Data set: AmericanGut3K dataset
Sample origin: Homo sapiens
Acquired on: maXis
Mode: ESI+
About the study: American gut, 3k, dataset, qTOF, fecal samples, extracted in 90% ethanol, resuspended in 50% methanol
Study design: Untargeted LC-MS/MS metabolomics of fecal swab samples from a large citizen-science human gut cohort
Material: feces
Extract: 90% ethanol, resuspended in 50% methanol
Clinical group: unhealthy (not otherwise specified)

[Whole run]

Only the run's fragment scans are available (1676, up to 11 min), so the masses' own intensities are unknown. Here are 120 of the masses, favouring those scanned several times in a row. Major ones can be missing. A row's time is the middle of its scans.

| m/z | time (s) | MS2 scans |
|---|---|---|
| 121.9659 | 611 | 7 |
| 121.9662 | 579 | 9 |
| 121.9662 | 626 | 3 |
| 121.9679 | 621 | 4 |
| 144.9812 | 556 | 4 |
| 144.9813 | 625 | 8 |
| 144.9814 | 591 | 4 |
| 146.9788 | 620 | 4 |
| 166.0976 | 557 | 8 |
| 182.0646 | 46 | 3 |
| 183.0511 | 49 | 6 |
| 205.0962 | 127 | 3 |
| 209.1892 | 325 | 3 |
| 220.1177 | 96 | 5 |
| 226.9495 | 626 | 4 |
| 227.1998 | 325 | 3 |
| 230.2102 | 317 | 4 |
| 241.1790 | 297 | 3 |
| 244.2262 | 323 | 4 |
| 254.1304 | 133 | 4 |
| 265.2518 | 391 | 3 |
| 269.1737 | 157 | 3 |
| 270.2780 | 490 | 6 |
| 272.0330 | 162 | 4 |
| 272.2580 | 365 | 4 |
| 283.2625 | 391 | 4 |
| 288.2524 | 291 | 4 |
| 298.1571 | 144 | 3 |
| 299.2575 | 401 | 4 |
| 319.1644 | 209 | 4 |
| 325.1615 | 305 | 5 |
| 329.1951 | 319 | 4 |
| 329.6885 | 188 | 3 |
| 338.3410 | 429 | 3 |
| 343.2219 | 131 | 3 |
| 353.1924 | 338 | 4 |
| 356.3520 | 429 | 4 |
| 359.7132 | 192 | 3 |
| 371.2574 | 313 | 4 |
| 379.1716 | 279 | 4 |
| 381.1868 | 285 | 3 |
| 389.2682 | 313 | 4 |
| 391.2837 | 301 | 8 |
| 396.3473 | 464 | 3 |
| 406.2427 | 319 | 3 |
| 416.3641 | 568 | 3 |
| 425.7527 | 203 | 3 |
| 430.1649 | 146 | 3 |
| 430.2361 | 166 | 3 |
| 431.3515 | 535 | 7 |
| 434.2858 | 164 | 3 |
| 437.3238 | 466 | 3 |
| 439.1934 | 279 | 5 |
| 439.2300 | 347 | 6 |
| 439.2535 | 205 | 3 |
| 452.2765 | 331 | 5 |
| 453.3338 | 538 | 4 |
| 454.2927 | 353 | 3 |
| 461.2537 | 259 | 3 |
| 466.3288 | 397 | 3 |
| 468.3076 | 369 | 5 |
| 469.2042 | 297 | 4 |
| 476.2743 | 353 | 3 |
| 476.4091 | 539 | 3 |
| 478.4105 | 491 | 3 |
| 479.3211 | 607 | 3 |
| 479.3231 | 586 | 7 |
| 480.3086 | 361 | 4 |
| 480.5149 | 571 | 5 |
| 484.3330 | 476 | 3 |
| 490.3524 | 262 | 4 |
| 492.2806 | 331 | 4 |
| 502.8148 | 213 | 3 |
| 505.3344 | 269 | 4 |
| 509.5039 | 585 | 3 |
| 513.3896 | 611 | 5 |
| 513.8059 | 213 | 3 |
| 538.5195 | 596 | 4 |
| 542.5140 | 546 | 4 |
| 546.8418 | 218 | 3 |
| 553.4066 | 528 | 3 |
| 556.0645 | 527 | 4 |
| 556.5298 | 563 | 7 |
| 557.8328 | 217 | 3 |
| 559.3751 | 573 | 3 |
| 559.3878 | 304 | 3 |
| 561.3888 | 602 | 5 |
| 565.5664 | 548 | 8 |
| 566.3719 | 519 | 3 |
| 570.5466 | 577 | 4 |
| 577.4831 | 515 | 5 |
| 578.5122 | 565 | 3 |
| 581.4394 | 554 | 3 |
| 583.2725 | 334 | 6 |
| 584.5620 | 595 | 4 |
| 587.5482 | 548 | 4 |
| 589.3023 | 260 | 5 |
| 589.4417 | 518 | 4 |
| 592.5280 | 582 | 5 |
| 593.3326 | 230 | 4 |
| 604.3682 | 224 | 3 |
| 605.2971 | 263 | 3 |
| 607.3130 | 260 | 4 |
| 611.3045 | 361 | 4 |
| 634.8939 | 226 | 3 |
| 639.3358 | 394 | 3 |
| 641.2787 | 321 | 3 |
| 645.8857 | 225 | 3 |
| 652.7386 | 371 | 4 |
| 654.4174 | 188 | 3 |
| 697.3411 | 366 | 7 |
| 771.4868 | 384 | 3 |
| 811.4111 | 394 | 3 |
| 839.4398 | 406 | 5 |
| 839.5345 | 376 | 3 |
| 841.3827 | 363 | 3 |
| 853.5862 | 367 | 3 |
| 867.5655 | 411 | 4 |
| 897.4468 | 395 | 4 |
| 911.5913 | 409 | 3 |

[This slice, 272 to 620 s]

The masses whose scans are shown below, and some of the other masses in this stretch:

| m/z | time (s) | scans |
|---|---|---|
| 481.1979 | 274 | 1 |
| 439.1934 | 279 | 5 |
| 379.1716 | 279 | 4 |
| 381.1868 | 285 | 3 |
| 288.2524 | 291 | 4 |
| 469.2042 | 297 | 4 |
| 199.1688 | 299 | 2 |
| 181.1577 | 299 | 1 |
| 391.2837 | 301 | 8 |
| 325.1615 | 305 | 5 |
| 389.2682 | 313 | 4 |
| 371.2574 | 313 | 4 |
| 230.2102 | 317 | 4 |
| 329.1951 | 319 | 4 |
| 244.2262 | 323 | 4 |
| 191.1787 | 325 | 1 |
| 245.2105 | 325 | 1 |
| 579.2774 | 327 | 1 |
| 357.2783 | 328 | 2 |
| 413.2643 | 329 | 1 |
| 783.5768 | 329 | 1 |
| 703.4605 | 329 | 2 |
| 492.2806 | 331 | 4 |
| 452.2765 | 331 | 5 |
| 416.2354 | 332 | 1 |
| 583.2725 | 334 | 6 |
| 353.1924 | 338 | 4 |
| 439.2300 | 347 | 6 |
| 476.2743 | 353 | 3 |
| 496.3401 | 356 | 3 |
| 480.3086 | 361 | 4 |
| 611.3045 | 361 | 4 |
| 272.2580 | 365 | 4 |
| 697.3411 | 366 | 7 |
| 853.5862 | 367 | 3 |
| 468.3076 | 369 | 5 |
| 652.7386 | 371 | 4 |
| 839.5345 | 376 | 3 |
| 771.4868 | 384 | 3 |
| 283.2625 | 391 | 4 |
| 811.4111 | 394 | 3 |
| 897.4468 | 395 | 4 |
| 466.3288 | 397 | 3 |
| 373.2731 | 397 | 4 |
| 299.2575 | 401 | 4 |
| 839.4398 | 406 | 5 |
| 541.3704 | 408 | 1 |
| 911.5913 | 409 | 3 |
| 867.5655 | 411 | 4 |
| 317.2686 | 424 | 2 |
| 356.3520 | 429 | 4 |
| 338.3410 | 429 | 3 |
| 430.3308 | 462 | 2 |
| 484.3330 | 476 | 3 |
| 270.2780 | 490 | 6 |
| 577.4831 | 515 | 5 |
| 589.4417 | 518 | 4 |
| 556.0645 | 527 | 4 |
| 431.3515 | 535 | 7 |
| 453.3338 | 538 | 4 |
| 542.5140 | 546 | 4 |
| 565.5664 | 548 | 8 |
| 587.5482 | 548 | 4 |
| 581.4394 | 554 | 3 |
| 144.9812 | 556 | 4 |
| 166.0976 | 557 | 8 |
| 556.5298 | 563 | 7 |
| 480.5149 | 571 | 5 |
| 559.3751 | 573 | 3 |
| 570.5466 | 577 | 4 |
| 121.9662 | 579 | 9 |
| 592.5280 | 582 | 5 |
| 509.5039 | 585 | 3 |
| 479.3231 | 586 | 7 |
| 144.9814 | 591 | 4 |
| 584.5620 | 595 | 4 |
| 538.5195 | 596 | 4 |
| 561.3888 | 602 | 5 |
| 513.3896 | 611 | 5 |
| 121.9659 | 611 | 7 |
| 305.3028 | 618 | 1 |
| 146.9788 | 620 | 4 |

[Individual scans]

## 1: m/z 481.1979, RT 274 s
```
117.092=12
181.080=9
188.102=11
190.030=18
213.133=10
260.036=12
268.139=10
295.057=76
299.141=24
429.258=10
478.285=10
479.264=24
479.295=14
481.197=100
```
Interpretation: Fragments with one fitting formula: 117.092 C6H13O2+.

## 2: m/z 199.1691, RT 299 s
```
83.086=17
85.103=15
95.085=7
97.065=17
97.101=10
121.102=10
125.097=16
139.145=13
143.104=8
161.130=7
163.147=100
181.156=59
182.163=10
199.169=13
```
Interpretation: Tentatively 5-Dodecanolide, CCCCCCCC1CCCC(=O)O1 (C12H22O2, [M+H]+). Class: Lactones. A better scan would help confirm this.
Peak formulas, by exact mass:
- 199.169 C12H23O2+ precursor
- 163.147 C12H19+
- 121.102 C9H13+
- 97.101 C7H13+
- 97.065 C6H9O+
- 95.085 C7H11+
- 83.086 C6H11+
Structure candidates for C12H22O2 [M+H]+, most likely first:
- 5-Dodecanolide, CCCCCCCC1CCCC(=O)O1: 0.66
- gamma-Dodecalactone, CCCCCCCCC1CCC(=O)O1: 0.04
- 7-Hexyloxepan-2-one, CCCCCCC1CCCCC(=O)O1: 0.04
- none of these: 0.26

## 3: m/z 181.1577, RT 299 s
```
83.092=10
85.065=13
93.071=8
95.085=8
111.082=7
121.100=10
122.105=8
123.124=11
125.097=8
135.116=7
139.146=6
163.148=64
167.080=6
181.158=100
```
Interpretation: Appears at about the same time as scan 2, and the two masses fit one molecule, C12H22O2, as [M+H]+ there and [M+H-H2O]+ here. That would make the ion C12H21O+.
Peak formulas, by exact mass:
- 181.158 C12H21O+ precursor
- 163.148 C12H19+
- 135.116 C10H15+
- 121.100 C9H13+
- 95.085 C7H11+
- 85.065 C5H9O+

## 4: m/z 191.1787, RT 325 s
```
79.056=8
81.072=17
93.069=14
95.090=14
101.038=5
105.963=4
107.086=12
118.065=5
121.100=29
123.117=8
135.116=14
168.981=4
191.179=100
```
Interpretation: The ion is C14H23+. May be an in-source fragment.

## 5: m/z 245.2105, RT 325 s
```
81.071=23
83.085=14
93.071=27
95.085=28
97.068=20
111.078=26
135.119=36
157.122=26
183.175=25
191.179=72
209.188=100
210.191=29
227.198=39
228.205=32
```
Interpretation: The ion is C14H29O3+. Another ion of the same compound would help confirm this.

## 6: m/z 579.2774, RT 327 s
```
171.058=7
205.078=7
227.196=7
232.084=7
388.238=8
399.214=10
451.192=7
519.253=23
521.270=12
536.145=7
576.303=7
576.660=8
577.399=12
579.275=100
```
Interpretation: Ion formula probably C28H44NaO11+.

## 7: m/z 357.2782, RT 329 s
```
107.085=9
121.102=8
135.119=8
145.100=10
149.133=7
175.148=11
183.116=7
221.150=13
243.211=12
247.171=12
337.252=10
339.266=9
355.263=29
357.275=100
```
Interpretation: Losses from the precursor: H2O to 339.266. Fragments with one fitting formula: 149.133 C11H17+, 145.100 C11H13+, 107.085 C8H11+.

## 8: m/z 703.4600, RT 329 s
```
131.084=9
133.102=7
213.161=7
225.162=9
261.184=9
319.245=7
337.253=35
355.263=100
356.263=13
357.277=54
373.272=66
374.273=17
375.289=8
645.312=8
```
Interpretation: Fragments with one fitting formula: 133.102 C10H13+.

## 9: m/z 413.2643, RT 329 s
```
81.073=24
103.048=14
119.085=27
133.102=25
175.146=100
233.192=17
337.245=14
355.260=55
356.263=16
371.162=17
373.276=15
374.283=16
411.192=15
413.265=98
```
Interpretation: Fragments with one fitting formula: 119.085 C9H11+.

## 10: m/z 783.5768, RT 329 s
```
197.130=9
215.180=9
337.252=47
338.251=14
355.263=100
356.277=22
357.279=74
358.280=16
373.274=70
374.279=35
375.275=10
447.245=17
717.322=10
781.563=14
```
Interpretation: Ion formula probably C48H79O8+. Class: Steroids and steroid derivatives.
Peak formulas, by exact mass:
- 375.275 C20H39O6+
- 373.274 C24H37O3+
- 357.279 C24H37O2+
- 355.263 C24H35O2+
- 337.252 C24H33O+

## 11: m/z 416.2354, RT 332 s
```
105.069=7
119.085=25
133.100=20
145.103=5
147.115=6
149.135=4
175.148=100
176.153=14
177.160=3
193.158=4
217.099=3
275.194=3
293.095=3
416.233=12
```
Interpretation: Ion C23H34N3O2S+, likely [M+H]+ of C23H33N3O2S; structure open. A better scan would help confirm this.
Peak formulas, by exact mass:
- 416.233 C23H34N3O2S+ precursor
- 175.148 C13H19+
- 133.100 C10H13+
- 119.085 C9H11+
Structure candidates for C23H33N3O2S [M+H]+, most likely first:
- Cc1cc(C(C)(C)C)cc(C)c1CN1CCN(c2ccc(S(N)(=O)=O)cc2)CC1: 0.12
- none of these: 0.88

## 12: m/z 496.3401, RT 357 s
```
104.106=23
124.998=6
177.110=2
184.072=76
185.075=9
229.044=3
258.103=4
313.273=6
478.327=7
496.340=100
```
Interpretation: [M+H]+ of LPC 16:0, C24H50NO7P (rule-based lipid annotation). The spectrum gives chain length, not branching or attachment site.
Peak formulas, by exact mass:
- 496.340 C24H51NO7P+ precursor
- 478.327 C24H49NO6P+
- 313.273 C19H37O3+
- 184.072 C5H15NO4P+
- 104.106 C5H14NO+

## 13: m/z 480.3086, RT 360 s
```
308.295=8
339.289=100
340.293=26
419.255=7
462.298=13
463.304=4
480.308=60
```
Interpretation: lysophosphatidylethanolamine; LPE 18:1; C23H46NO7P; [M+H]+. The chain is known only by its carbons and double bonds.
Peak formulas, by exact mass:
- 480.308 C23H47NO7P+ precursor
- 462.298 C23H45NO6P+
- 419.255 C21H40O6P+
- 339.289 C21H39O3+
- 308.295 C20H38NO+

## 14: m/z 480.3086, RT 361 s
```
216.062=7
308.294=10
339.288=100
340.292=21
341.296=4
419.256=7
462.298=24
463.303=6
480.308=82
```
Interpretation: Level 3: LPE 18:1 | C23H46NO7P | [M+H]+. Double-bond position and branching are not determined.
Peak formulas, by exact mass:
- 480.308 C23H47NO7P+ precursor
- 462.298 C23H45NO6P+
- 419.256 C21H40O6P+
- 339.288 C21H39O3+
- 308.294 C20H38NO+
- 216.062 C5H15NO6P+

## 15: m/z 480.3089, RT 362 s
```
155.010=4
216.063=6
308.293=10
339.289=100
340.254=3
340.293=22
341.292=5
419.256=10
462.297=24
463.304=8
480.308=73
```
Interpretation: Level 3: LPE 18:1 | C23H46NO7P | [M+H]+.
Peak formulas, by exact mass:
- 480.308 C23H47NO7P+ precursor
- 462.297 C23H45NO6P+
- 419.256 C21H40O6P+
- 339.289 C21H39O3+
- 308.293 C20H38NO+
- 216.063 C5H15NO6P+

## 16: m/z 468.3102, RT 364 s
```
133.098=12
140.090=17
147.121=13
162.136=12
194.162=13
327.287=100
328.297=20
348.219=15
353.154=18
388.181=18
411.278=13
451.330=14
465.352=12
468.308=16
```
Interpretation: [M+H]+ of LPE 17:0, C22H46NO7P (rule-based lipid annotation).
Peak formulas, by exact mass:
- 468.308 C22H47NO7P+ precursor
- 327.287 C20H39O3+

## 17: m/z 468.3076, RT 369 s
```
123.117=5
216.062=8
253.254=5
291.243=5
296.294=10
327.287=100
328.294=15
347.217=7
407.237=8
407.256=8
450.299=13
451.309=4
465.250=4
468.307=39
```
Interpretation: lysophosphatidylethanolamine; LPE 17:0; C22H46NO7P; [M+H]+.
Peak formulas, by exact mass:
- 468.307 C22H47NO7P+ precursor
- 450.299 C22H45NO6P+
- 407.256 C20H40O6P+
- 327.287 C20H39O3+
- 296.294 C19H38NO+
- 216.062 C5H15NO6P+
- 123.117 C9H15+

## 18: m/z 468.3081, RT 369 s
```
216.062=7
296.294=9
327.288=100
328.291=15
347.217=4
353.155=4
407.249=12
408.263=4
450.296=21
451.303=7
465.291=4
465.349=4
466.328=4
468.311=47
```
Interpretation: lysophosphatidylethanolamine; LPE 17:0; C22H46NO7P; [M+H]+.
Peak formulas, by exact mass:
- 468.311 C22H47NO7P+ precursor
- 450.296 C22H45NO6P+
- 327.288 C20H39O3+
- 296.294 C19H38NO+
- 216.062 C5H15NO6P+

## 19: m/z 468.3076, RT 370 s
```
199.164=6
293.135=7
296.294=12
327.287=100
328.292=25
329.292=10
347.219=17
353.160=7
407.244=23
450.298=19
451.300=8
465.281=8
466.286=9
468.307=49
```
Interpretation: lysophosphatidylethanolamine; LPE 17:0; C22H46NO7P; [M+H]+. Branching and the place of the chain on the backbone are not determined.
Peak formulas, by exact mass:
- 468.307 C22H47NO7P+ precursor
- 450.298 C22H45NO6P+
- 327.287 C20H39O3+
- 296.294 C19H38NO+

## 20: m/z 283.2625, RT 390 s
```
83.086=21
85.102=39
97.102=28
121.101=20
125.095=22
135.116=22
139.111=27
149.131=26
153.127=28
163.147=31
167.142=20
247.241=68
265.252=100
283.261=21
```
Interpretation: The ion is C18H35O2+.
Peak formulas, by exact mass:
- 283.261 C18H35O2+ precursor
- 265.252 C18H33O+
- 247.241 C18H31+
- 167.142 C11H19O+
- 153.127 C10H17O+
- 149.131 C11H17+
- 139.111 C9H15O+
- 135.116 C10H15+
- 125.095 C8H13O+
- 121.101 C9H13+
- 85.102 C6H13+

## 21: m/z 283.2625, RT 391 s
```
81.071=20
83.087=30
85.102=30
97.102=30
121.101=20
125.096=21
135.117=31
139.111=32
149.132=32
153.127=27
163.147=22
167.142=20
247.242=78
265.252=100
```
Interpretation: The ion is C18H35O2+.
Peak formulas, by exact mass:
- 265.252 C18H33O+
- 247.242 C18H31+
- 167.142 C11H19O+
- 153.127 C10H17O+
- 149.132 C11H17+
- 139.111 C9H15O+
- 135.117 C10H15+
- 125.096 C8H13O+
- 121.101 C9H13+
- 97.102 C7H13+
- 81.071 C6H9+

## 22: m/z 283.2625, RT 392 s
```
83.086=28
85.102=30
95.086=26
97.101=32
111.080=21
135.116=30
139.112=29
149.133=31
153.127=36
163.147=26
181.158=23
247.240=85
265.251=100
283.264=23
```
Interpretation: The ion is C18H35O2+.
Peak formulas, by exact mass:
- 283.264 C18H35O2+ precursor
- 265.251 C18H33O+
- 247.240 C18H31+
- 181.158 C12H21O+
- 153.127 C10H17O+
- 149.133 C11H17+
- 139.112 C9H15O+
- 135.116 C10H15+
- 111.080 C7H11O+
- 97.101 C7H13+
- 95.086 C7H11+

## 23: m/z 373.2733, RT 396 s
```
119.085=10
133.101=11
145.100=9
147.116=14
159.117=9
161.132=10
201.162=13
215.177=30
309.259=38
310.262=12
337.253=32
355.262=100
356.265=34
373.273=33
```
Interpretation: The ion is C24H37O3+. Class: Steroids and steroid derivatives.
Peak formulas, by exact mass:
- 373.273 C24H37O3+ precursor
- 355.262 C24H35O2+
- 337.253 C24H33O+
- 309.259 C23H33+
- 161.132 C12H17+
- 159.117 C12H15+
- 147.116 C11H15+
- 145.100 C11H13+
- 133.101 C10H13+
- 119.085 C9H11+

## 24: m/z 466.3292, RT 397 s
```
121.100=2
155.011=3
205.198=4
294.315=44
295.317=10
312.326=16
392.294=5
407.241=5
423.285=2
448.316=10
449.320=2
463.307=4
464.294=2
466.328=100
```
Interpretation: Ion C23H49NO6P+, likely [M+H]+ of C23H48NO6P; structure open. Class: Glycerophospholipids.
Peak formulas, by exact mass:
- 466.328 C23H49NO6P+ precursor
- 448.316 C23H47NO5P+
- 423.285 C21H44O6P+
- 392.294 C20H43NO4P+
- 312.326 C20H42NO+
- 294.315 C20H40N+
- 155.011 C3H8O5P+
Structure candidates for C23H48NO6P [M+H]+, most likely first:
- CCCCCCCCC=CCCCCCCCCNCCOP(=O)(O)OCC(O)CO (in silico): 0.09
- none of these: 0.91

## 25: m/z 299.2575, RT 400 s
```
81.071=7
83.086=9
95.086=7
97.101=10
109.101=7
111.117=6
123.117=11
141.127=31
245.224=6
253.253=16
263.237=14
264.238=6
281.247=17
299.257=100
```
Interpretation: The ion is C18H35O3+. Class: Fatty Acyls.
Peak formulas, by exact mass:
- 299.257 C18H35O3+ precursor
- 281.247 C18H33O2+
- 263.237 C18H31O+
- 253.253 C17H33O+
- 141.127 C9H17O+
- 123.117 C9H15+
- 111.117 C8H15+
- 109.101 C8H13+
- 97.101 C7H13+
- 95.086 C7H11+

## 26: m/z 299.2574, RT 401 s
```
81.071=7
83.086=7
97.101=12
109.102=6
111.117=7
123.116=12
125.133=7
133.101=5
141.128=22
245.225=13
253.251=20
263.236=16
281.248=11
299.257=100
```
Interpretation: The ion is C18H35O3+.
Peak formulas, by exact mass:
- 299.257 C18H35O3+ precursor
- 281.248 C18H33O2+
- 263.236 C18H31O+
- 253.251 C17H33O+
- 245.225 C18H29+
- 141.128 C9H17O+
- 133.101 C10H13+
- 125.133 C9H17+
- 123.116 C9H15+
- 111.117 C8H15+
- 109.102 C8H13+
- 97.101 C7H13+
- 81.071 C6H9+

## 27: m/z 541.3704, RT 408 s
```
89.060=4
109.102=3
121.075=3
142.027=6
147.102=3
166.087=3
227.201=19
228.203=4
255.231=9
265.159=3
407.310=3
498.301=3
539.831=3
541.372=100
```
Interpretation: Ion formula probably C30H53O8+. A better scan would help confirm this.

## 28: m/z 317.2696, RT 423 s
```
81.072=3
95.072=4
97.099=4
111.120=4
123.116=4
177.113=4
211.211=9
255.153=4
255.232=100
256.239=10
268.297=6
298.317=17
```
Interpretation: Ion C18H37O4+, likely [M+H]+ of C18H36O4; structure open.
Peak formulas, by exact mass:
- 255.232 C16H31O2+
Structure candidates for C18H36O4 [M+H]+, most likely first:
- 2-(2-hydroxyethoxy)ethyl tetradecanoate, CCCCCCCCCCCCCC(=O)OCCOCCO: 0.48
- none of these: 0.52

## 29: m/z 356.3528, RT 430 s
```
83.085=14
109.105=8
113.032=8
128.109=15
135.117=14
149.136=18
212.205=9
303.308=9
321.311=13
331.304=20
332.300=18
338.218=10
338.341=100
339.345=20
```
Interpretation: The ion is C22H46NO2+.
Peak formulas, by exact mass:
- 338.341 C22H44NO+
- 135.117 C10H15+
- 83.085 C6H11+

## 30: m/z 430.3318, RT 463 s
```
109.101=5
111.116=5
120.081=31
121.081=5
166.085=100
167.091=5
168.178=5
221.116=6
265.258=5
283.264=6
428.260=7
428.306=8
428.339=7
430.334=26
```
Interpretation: The ion is C27H44NO3+.
Peak formulas, by exact mass:
- 430.334 C27H44NO3+ precursor
- 283.264 C18H35O2+
- 221.116 C13H17O3+
- 166.085 C9H12NO2+
- 120.081 C8H10N+
- 111.116 C8H15+
- 109.101 C8H13+

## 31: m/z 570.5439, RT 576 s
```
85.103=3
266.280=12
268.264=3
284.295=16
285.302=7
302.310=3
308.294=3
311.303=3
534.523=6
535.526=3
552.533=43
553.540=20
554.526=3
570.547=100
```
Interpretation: [M+H]+ of Cer 35:0;O3, C35H71NO4.
Peak formulas, by exact mass:
- 570.547 C35H72NO4+ precursor
- 552.533 C35H70NO3+
- 534.523 C35H68NO2+
- 308.294 C20H38NO+
- 284.295 C18H38NO+
- 268.264 C17H34NO+

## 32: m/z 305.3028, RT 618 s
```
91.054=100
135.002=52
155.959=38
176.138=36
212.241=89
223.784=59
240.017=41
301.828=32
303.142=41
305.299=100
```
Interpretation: Ion formula probably C21H38N+. The selected precursor is its M+1 isotope peak.

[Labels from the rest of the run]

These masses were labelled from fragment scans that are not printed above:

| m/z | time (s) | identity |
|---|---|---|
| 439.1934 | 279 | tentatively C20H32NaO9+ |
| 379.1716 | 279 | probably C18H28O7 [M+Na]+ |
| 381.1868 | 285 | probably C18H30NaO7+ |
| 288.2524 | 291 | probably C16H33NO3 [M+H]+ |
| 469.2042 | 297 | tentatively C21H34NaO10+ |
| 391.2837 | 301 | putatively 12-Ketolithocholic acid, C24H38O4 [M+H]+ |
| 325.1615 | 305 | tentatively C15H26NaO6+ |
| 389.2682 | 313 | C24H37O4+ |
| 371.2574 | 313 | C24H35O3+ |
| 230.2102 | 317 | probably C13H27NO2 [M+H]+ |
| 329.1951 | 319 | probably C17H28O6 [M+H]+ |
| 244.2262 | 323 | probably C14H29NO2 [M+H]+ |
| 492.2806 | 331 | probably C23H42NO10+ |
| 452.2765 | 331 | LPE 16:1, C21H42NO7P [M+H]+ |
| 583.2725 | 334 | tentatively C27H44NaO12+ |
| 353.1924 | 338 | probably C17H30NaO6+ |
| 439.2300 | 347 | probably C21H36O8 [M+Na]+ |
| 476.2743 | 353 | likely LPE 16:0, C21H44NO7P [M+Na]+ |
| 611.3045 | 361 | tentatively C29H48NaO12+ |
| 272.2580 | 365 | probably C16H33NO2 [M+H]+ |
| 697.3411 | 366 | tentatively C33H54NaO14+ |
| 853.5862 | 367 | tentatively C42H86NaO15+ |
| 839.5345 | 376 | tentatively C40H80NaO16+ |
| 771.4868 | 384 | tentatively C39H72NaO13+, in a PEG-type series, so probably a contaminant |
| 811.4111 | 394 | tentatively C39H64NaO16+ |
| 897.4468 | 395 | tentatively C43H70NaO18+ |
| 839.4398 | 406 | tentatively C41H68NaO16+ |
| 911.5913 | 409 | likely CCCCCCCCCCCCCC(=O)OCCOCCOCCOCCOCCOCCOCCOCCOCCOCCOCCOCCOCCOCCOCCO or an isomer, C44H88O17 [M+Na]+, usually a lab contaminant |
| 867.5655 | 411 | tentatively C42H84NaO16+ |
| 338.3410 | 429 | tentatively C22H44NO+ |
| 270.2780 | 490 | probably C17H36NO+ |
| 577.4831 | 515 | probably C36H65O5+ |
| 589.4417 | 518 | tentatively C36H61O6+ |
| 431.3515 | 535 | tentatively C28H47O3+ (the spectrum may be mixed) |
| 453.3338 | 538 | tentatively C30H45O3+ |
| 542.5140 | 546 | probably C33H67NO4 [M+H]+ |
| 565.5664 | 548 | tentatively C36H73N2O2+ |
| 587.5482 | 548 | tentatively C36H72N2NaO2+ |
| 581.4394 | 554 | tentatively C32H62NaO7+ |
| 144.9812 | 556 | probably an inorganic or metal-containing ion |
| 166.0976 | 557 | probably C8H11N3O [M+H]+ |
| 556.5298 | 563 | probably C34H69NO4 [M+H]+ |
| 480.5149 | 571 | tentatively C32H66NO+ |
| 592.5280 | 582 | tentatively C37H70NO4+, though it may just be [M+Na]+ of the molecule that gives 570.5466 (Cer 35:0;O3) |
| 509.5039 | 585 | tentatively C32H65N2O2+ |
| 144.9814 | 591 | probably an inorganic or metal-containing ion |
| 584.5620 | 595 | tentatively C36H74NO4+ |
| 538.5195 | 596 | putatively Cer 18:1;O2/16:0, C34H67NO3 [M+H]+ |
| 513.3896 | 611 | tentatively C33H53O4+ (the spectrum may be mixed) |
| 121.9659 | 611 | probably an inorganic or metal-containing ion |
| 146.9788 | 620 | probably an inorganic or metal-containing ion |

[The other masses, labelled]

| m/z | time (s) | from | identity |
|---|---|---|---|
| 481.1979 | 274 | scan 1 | not assigned |
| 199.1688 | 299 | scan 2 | tentatively 5-Dodecanolide, C12H22O2 [M+H]+ |
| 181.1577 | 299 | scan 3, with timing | probably [M+H-H2O]+ of the molecule that gives 199.1688 (tentatively 5-Dodecanolide) |
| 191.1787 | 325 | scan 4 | probably C14H23+ |
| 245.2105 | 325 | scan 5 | probably C14H29O3+ |
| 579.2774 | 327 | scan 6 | tentatively C28H44NaO11+ |
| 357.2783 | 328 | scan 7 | not assigned |
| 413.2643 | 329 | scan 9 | not assigned |
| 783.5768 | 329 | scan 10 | tentatively C48H79O8+ |
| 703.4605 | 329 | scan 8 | not assigned |
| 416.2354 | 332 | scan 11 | probably C23H33N3O2S [M+H]+ |
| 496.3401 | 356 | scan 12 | LPC 16:0, C24H50NO7P [M+H]+ |
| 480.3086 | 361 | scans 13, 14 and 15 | LPE 18:1, C23H46NO7P [M+H]+ |
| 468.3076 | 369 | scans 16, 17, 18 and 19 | LPE 17:0, C22H46NO7P [M+H]+ |
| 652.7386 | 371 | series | likely a PEG-type polymer or detergent, in a series 44.026 Da apart in neutral mass |
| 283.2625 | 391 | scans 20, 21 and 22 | C18H35O2+ |
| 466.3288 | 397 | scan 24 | probably C23H48NO6P [M+H]+ |
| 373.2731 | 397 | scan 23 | C24H37O3+ |
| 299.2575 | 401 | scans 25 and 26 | C18H35O3+ |
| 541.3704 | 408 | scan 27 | tentatively C30H53O8+ |
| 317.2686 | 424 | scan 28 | probably C18H36O4 [M+H]+ |
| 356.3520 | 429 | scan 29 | C22H46NO2+ |
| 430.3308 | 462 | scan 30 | C27H44NO3+ |
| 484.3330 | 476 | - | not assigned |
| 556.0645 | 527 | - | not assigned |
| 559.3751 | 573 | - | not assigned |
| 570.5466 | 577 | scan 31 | Cer 35:0;O3, C35H71NO4 [M+H]+ |
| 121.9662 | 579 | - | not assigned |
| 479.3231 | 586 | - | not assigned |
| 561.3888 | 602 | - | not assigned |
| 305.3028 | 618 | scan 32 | perhaps an isotope peak of C21H38N+ |

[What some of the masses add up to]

- At 299 s, 2 masses probably come from one molecule, tentatively 5-Dodecanolide (C12H22O2): 199.1688 [M+H]+ and 181.1577 [M+H-H2O]+.